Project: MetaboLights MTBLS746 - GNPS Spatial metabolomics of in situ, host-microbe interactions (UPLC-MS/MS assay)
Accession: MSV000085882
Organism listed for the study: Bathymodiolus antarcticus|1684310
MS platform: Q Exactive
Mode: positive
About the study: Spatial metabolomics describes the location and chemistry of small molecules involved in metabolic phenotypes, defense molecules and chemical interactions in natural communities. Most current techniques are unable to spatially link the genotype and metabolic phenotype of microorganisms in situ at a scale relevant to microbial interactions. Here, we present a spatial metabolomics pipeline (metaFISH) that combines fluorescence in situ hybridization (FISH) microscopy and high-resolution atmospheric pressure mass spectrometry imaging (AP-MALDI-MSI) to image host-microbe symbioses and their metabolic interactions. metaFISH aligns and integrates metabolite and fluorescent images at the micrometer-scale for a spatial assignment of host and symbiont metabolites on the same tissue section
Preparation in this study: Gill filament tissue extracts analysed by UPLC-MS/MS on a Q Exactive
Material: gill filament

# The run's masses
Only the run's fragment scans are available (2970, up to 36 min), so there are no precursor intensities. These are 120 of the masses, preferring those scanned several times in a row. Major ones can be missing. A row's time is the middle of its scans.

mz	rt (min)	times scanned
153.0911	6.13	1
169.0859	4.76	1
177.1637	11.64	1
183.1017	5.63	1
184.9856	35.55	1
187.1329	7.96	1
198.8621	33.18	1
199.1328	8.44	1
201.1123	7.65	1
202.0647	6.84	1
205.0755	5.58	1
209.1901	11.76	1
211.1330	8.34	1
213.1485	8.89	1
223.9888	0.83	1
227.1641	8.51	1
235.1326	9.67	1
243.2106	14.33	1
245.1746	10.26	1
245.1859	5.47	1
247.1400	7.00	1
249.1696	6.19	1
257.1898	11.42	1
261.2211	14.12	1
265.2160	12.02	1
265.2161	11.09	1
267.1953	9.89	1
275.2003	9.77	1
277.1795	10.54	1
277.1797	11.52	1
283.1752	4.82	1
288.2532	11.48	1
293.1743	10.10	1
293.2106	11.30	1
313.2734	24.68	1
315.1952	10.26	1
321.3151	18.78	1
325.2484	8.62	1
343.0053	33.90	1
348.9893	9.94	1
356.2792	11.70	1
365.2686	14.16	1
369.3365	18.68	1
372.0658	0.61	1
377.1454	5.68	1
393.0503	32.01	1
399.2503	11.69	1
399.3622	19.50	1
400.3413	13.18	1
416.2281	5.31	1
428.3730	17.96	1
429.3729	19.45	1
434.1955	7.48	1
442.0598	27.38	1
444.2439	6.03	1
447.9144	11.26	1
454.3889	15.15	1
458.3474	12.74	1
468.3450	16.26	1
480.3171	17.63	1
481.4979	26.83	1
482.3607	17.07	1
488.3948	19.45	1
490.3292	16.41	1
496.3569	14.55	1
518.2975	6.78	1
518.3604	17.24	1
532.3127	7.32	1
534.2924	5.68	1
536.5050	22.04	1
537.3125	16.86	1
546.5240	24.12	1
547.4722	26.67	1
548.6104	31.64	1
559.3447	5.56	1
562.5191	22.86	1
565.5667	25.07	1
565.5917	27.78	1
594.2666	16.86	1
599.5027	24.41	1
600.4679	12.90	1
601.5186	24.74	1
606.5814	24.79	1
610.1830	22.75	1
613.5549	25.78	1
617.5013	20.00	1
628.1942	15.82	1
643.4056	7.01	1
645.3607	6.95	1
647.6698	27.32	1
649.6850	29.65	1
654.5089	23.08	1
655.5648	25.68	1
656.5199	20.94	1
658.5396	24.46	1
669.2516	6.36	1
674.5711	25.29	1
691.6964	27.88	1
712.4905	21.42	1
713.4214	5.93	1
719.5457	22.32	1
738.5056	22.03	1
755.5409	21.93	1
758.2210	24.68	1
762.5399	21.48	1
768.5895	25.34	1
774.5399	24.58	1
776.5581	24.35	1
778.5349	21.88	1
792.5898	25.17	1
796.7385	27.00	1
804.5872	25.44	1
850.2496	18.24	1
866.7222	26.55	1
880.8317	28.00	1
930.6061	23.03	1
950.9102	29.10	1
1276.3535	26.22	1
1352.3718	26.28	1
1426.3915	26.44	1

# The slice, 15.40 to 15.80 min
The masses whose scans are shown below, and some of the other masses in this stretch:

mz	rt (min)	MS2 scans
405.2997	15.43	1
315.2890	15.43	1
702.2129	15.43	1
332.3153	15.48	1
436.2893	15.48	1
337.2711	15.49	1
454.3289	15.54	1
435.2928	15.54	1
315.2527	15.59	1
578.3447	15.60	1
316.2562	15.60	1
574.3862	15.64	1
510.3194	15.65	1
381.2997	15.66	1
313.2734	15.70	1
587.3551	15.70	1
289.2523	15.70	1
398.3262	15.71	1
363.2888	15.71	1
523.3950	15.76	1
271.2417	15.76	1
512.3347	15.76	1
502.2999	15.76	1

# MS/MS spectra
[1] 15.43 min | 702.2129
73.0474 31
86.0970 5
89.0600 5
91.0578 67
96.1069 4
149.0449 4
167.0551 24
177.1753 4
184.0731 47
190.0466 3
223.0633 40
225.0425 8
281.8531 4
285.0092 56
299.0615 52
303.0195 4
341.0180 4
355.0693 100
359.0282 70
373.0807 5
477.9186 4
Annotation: Reads as siloxane background ion.

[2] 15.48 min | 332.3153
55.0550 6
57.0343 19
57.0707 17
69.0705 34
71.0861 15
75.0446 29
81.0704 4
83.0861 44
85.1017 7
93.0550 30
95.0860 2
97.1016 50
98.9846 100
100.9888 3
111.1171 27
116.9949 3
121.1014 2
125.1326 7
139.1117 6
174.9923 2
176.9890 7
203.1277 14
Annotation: Ion C19H42NO3+, likely [M+NH4]+ of C19H38O3; structure open.
Assigned peaks: 55.0550 = C4H7+; 57.0343 = C3H5O+; 57.0707 = C4H9+; 69.0705 = C5H9+; 71.0861 = C5H11+; 75.0446 = C3H7O2+; 83.0861 = C6H11+; 85.1017 = C6H13+; 93.0550 = C3H9O3+; 97.1016 = C7H13+; 111.1171 = C8H15+; 125.1326 = C9H17+; 139.1117 = C9H15O+

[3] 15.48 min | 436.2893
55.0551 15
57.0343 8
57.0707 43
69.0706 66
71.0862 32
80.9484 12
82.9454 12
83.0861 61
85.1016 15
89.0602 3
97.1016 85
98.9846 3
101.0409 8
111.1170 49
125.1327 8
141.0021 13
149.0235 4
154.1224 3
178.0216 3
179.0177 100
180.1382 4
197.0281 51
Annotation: Low-mass fragments fit 125.1327 C9H17+, 111.1170 C8H15+, 97.1016 C7H13+, 85.1016 C6H13+, 83.0861 C6H11+, 71.0862 C5H11+, 69.0706 C5H9+.

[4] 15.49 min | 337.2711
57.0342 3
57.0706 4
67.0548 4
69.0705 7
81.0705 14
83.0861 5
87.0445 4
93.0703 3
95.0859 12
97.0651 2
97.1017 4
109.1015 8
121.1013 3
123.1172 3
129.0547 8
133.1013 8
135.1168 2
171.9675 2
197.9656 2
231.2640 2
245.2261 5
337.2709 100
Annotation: Elutes with scan 2, and together they fit one molecule, C19H38O3, as [M+NH4]+ there and [M+Na]+ here. A weak lead: MG O-16:1, C19H38O3, [M+Na]+. Another ion of the same compound would help confirm this.
Assigned peaks: 57.0342 = C3H5O+; 57.0706 = C4H9+; 67.0548 = C5H7+; 69.0705 = C5H9+; 81.0705 = C6H9+; 83.0861 = C6H11+; 87.0445 = C4H7O2+; 93.0703 = C7H9+; 95.0859 = C7H11+; 97.0651 = C6H9O+; 97.1017 = C7H13+; 109.1015 = C8H13+; 121.1013 = C9H13+; 123.1172 = C9H15+; 133.1013 = C10H13+; 135.1168 = C10H15+; 245.2261 = C18H29+; 337.2709 = C19H38NaO3+ precursor

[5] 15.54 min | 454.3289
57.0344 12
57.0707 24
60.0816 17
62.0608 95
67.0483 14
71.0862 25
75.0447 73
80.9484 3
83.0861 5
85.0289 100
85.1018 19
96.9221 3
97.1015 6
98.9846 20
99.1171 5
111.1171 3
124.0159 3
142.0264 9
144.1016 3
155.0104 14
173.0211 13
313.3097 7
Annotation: A weak lead: LPE O-17:0, C22H48NO6P, [M+H]+.
Assigned peaks: 57.0344 = C3H5O+; 57.0707 = C4H9+; 60.0816 = C3H10N+; 62.0608 = C2H8NO+; 71.0862 = C5H11+; 75.0447 = C3H7O2+; 83.0861 = C6H11+; 85.0289 = C4H5O2+; 85.1018 = C6H13+; 97.1015 = C7H13+; 98.9846 = H4O4P+; 99.1171 = C7H15+; 142.0264 = C2H9NO4P+; 155.0104 = C3H8O5P+; 173.0211 = C3H10O6P+

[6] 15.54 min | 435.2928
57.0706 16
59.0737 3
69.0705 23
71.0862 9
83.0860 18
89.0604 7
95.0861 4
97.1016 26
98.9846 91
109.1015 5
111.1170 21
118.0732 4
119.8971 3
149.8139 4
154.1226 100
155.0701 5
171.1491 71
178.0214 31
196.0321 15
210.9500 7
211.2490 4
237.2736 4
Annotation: Low-mass fragments fit 154.1226 C9H16NO+, 111.1170 C8H15+, 109.1015 C8H13+, 97.1016 C7H13+, 89.0604 C4H9O2+, 83.0860 C6H11+, 71.0862 C5H11+, 69.0705 C5H9+.

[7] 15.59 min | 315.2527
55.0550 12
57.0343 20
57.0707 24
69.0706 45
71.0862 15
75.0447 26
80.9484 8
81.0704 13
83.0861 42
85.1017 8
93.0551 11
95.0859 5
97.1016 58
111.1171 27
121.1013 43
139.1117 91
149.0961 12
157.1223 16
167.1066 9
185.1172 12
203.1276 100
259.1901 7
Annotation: [M+H]+ of C18H34O4, probably Dibutyl sebacate, CCCCOC(=O)CCCCCCCCC(=O)OCCCC. Class: Fatty Acyls.
Assigned peaks: 55.0550 = C4H7+; 57.0343 = C3H5O+; 57.0707 = C4H9+ (*CCCC); 69.0706 = C5H9+; 71.0862 = C5H11+; 75.0447 = C3H7O2+; 81.0704 = C6H9+; 83.0861 = C6H11+; 85.1017 = C6H13+; 93.0551 = C3H9O3+; 95.0859 = C7H11+; 97.1016 = C7H13+; 111.1171 = C8H15+; 121.1013 = C9H13+; 139.1117 = C9H15O+; 149.0961 = C10H13O+; 157.1223 = C9H17O2+ (*CCCCC(=O)OCCCC); 167.1066 = C10H15O2+; 185.1172 = C10H17O3+; 203.1276 = C10H19O4+
Ranked candidates for C18H34O4 [M+H]+: Dibutyl sebacate, CCCCOC(=O)CCCCCCCCC(=O)OCCCC 0.87; none of these 0.13

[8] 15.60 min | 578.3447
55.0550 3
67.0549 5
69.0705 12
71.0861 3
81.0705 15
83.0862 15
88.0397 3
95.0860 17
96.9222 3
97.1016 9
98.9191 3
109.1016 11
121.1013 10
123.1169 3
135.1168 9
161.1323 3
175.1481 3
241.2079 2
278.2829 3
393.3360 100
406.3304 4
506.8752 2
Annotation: Composition C28H53NO9P+; not identified further.

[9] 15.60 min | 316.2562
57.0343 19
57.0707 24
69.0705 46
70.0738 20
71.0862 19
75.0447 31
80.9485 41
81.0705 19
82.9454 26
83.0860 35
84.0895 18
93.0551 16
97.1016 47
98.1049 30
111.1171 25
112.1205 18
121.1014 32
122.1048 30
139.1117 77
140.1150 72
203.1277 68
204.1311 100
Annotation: Composition C18H35O4+; not identified further. Class: Fatty Acyls. The selected precursor is its M+1 isotope peak.

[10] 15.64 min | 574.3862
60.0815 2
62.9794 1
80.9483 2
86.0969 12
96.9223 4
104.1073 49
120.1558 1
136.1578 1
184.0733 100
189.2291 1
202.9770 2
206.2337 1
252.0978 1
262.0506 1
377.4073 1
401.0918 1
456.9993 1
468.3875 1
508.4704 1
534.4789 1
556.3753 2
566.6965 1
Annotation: [M+H]+ of LPC 22:3, C30H56NO7P (rule-based lipid annotation). Double-bond position and branching are not determined.
Assigned peaks: 86.0969 = C5H12N+; 104.1073 = C5H14NO+; 184.0733 = C5H15NO4P+

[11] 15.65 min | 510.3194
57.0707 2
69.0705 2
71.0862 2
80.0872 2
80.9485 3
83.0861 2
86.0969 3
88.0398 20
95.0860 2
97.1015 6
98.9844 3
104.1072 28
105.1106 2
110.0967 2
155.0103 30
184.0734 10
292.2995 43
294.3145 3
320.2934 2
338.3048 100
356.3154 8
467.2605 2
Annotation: Composition C24H49NO8P+; not identified further.

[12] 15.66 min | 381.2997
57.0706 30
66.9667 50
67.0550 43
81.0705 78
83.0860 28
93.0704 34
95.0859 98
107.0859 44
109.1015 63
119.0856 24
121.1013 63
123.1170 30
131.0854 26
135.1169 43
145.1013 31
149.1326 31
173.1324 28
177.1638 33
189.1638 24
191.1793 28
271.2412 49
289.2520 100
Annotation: Composition C23H41O4+; not identified further. Class: Glycerolipids.
Assigned peaks: 57.0706 = C4H9+; 67.0550 = C5H7+; 81.0705 = C6H9+; 83.0860 = C6H11+; 93.0704 = C7H9+; 95.0859 = C7H11+; 107.0859 = C8H11+; 109.1015 = C8H13+; 119.0856 = C9H11+; 121.1013 = C9H13+; 123.1170 = C9H15+; 131.0854 = C10H11+; 135.1169 = C10H15+; 145.1013 = C11H13+; 149.1326 = C11H17+; 173.1324 = C13H17+; 177.1638 = C13H21+; 189.1638 = C14H21+; 191.1793 = C14H23+

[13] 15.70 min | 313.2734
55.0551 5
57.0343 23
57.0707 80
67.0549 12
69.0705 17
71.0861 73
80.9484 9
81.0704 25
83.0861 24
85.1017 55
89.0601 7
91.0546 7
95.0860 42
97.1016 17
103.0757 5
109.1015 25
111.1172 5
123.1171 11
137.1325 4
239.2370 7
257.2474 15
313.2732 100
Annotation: Lipid MG 16:0 (C19H38O4, [M+H-H2O]+); chains and positions are not fixed.
Assigned peaks: 55.0551 = C4H7+; 57.0343 = C3H5O+; 57.0707 = C4H9+; 67.0549 = C5H7+; 69.0705 = C5H9+; 71.0861 = C5H11+; 81.0704 = C6H9+; 83.0861 = C6H11+; 85.1017 = C6H13+; 91.0546 = C7H7+; 95.0860 = C7H11+; 97.1016 = C7H13+; 103.0757 = C5H11O2+; 109.1015 = C8H13+; 111.1172 = C8H15+; 123.1171 = C9H15+; 137.1325 = C10H17+; 239.2370 = C16H31O+ (loss of C3H6O2); 257.2474 = C16H33O2+ (loss of C3H4O); 313.2732 = C19H37O3+ precursor

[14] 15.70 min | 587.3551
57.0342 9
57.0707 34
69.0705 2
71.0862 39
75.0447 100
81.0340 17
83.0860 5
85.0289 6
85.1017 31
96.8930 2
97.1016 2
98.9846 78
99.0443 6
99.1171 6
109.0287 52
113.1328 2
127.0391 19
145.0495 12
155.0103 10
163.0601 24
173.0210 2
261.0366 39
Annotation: Ion C27H56O11P+, likely [M+H]+ of C27H55O11P; structure open. Class: Glycerophospholipids.
Assigned peaks: 57.0342 = C3H5O+; 57.0707 = C4H9+; 71.0862 = C5H11+; 75.0447 = C3H7O2+; 81.0340 = C5H5O+; 83.0860 = C6H11+; 85.0289 = C4H5O2+; 85.1017 = C6H13+; 98.9846 = H4O4P+; 99.0443 = C5H7O2+; 99.1171 = C7H15+; 109.0287 = C6H5O2+; 127.0391 = C6H7O3+; 145.0495 = C6H9O4+; 155.0103 = C3H8O5P+; 163.0601 = C6H11O5+

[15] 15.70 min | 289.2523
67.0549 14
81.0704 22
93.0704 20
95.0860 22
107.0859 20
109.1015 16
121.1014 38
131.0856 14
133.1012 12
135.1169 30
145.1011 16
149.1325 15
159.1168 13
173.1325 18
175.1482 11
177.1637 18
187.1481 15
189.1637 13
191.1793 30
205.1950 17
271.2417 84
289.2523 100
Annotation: Composition C20H33O+; not identified further. Class: Fatty Acyls.
Assigned peaks: 67.0549 = C5H7+; 81.0704 = C6H9+; 93.0704 = C7H9+; 95.0860 = C7H11+; 107.0859 = C8H11+; 109.1015 = C8H13+; 121.1014 = C9H13+; 131.0856 = C10H11+; 133.1012 = C10H13+; 135.1169 = C10H15+; 145.1011 = C11H13+; 149.1325 = C11H17+; 159.1168 = C12H15+; 173.1325 = C13H17+; 175.1482 = C13H19+; 177.1637 = C13H21+; 187.1481 = C14H19+; 189.1637 = C14H21+; 191.1793 = C14H23+ (loss of C6H10O); 205.1950 = C15H25+ (loss of C5H8O); 289.2523 = C20H33O+ precursor

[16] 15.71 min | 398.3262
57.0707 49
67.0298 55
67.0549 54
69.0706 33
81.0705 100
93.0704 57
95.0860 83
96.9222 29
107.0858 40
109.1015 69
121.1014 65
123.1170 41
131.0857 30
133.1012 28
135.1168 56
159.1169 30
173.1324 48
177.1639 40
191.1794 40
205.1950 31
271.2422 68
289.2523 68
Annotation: Likely the lipid MG 20:3 (C23H40O4, [M+NH4]+).
Assigned peaks: 57.0707 = C4H9+; 67.0549 = C5H7+; 69.0706 = C5H9+; 81.0705 = C6H9+; 93.0704 = C7H9+; 95.0860 = C7H11+; 107.0858 = C8H11+; 109.1015 = C8H13+; 121.1014 = C9H13+; 123.1170 = C9H15+; 131.0857 = C10H11+; 133.1012 = C10H13+; 135.1168 = C10H15+; 159.1169 = C12H15+; 173.1324 = C13H17+; 177.1639 = C13H21+; 191.1794 = C14H23+; 205.1950 = C15H25+; 271.2422 = C20H31+

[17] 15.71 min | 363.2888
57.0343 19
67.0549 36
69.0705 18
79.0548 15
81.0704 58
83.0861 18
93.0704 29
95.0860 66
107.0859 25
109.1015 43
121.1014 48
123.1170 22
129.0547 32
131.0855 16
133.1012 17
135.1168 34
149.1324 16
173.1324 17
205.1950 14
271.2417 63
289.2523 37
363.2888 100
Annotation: Appears at about the same time as scan 16, and the two masses fit one molecule, C23H40O4, as [M+NH4]+ there and [M+H-H2O]+ here. Likely the lipid MG 20:3 (C23H40O4, [M+H-H2O]+).
Assigned peaks: 57.0343 = C3H5O+; 67.0549 = C5H7+; 69.0705 = C5H9+; 79.0548 = C6H7+; 81.0704 = C6H9+; 83.0861 = C6H11+; 93.0704 = C7H9+; 95.0860 = C7H11+; 107.0859 = C8H11+; 109.1015 = C8H13+; 121.1014 = C9H13+; 123.1170 = C9H15+; 129.0547 = C6H9O3+; 131.0855 = C10H11+; 133.1012 = C10H13+; 135.1168 = C10H15+; 149.1324 = C11H17+; 173.1324 = C13H17+; 205.1950 = C15H25+; 363.2888 = C23H39O3+ precursor

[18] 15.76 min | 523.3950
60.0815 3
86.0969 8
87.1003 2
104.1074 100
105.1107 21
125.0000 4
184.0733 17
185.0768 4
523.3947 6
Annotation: Low-mass fragments fit 104.1074 C5H14NO+, 86.0969 C5H12N+. Often a marker: 104.1074 (choline); isomers are possible. Ranked ion formulas (unconfirmed): C26H55N2O8+ 0.11.

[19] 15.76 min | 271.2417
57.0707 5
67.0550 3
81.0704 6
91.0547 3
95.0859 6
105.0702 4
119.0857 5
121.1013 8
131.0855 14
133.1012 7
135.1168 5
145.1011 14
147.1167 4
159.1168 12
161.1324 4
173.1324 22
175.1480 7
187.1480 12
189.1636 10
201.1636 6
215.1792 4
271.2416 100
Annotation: Composition C20H31+; not identified further.
Assigned peaks: 57.0707 = C4H9+; 67.0550 = C5H7+; 81.0704 = C6H9+; 91.0547 = C7H7+; 95.0859 = C7H11+; 105.0702 = C8H9+; 119.0857 = C9H11+; 121.1013 = C9H13+; 131.0855 = C10H11+; 133.1012 = C10H13+; 135.1168 = C10H15+; 145.1011 = C11H13+; 147.1167 = C11H15+; 159.1168 = C12H15+; 161.1324 = C12H17+; 173.1324 = C13H17+ (loss of C7H14); 175.1480 = C13H19+ (loss of C7H12); 187.1480 = C14H19+ (loss of C6H12); 189.1636 = C14H21+ (loss of C6H10); 201.1636 = C15H21+ (loss of C5H10); 215.1792 = C16H23+ (loss of C4H8); 271.2416 = C20H31+ precursor

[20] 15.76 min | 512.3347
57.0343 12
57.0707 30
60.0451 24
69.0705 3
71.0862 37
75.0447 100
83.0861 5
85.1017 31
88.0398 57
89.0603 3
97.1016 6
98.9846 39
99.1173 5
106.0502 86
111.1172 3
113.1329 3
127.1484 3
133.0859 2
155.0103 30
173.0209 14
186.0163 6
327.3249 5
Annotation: Likely the lipid LPS O-18:0 (C24H50NO8P, [M+H]+).
Assigned peaks: 57.0343 = C3H5O+; 57.0707 = C4H9+; 60.0451 = C2H6NO+; 71.0862 = C5H11+; 75.0447 = C3H7O2+; 83.0861 = C6H11+; 85.1017 = C6H13+; 88.0398 = C3H6NO2+; 97.1016 = C7H13+; 98.9846 = H4O4P+; 99.1173 = C7H15+; 106.0502 = C3H8NO3+; 155.0103 = C3H8O5P+; 173.0209 = C3H10O6P+; 186.0163 = C3H9NO6P+

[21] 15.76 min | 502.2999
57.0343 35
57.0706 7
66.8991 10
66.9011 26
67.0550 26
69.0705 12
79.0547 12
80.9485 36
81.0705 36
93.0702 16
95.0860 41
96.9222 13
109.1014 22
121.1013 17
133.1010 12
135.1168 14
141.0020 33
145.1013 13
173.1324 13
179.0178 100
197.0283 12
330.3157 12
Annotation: Low-mass fragments fit 145.1013 C11H13+, 135.1168 C10H15+, 133.1010 C10H13+, 121.1013 C9H13+, 109.1014 C8H13+, 95.0860 C7H11+, 93.0702 C7H9+, 81.0705 C6H9+, 79.0547 C6H7+, 69.0705 C5H9+.

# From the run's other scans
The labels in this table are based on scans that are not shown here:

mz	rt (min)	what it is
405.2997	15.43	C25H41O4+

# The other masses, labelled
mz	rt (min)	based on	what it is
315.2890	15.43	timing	probably [M+H]+ of the molecule that gives 337.2711 (tentatively MG O-16:1)
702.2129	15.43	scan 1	probably a siloxane background ion
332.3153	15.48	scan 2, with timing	probably [M+NH4]+ of the molecule that gives 337.2711 (tentatively MG O-16:1)
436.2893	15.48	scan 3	unknown
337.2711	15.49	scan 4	tentatively MG O-16:1, C19H38O3 [M+Na]+
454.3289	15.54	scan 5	tentatively LPE O-17:0, C22H48NO6P [M+H]+
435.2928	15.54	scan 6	unknown
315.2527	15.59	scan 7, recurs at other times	likely Dibutyl sebacate, C18H34O4 [M+H]+, usually a lab contaminant (perhaps background, or a peak's tail)
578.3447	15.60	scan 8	probably C28H53NO9P+
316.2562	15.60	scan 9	perhaps an isotope peak of C18H35O4+
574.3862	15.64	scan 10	LPC 22:3, C30H56NO7P [M+H]+
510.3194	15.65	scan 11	probably C24H49NO8P+
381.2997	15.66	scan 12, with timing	probably [M+H]+ of the molecule that gives 398.3262 (likely MG 20:3)
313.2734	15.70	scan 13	MG 16:0, C19H38O4 [M+H-H2O]+
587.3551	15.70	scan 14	probably C27H55O11P [M+H]+
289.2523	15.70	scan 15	C20H33O+
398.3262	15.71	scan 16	likely MG 20:3, C23H40O4 [M+NH4]+
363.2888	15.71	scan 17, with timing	probably [M+H-H2O]+ of the molecule that gives 398.3262 (likely MG 20:3)
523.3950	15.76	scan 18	unknown
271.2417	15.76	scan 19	C20H31+
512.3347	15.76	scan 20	likely LPS O-18:0, C24H50NO8P [M+H]+
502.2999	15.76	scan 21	unknown

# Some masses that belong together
- At 15.49 min, 3 masses probably come from one molecule, tentatively MG O-16:1 (C19H38O3): 337.2711 [M+Na]+, 315.2890 [M+H]+ and 332.3153 [M+NH4]+.
- At 15.71 min, 3 masses probably come from one molecule, likely MG 20:3 (C23H40O4): 398.3262 [M+NH4]+, 381.2997 [M+H]+ and 363.2888 [M+H-H2O]+.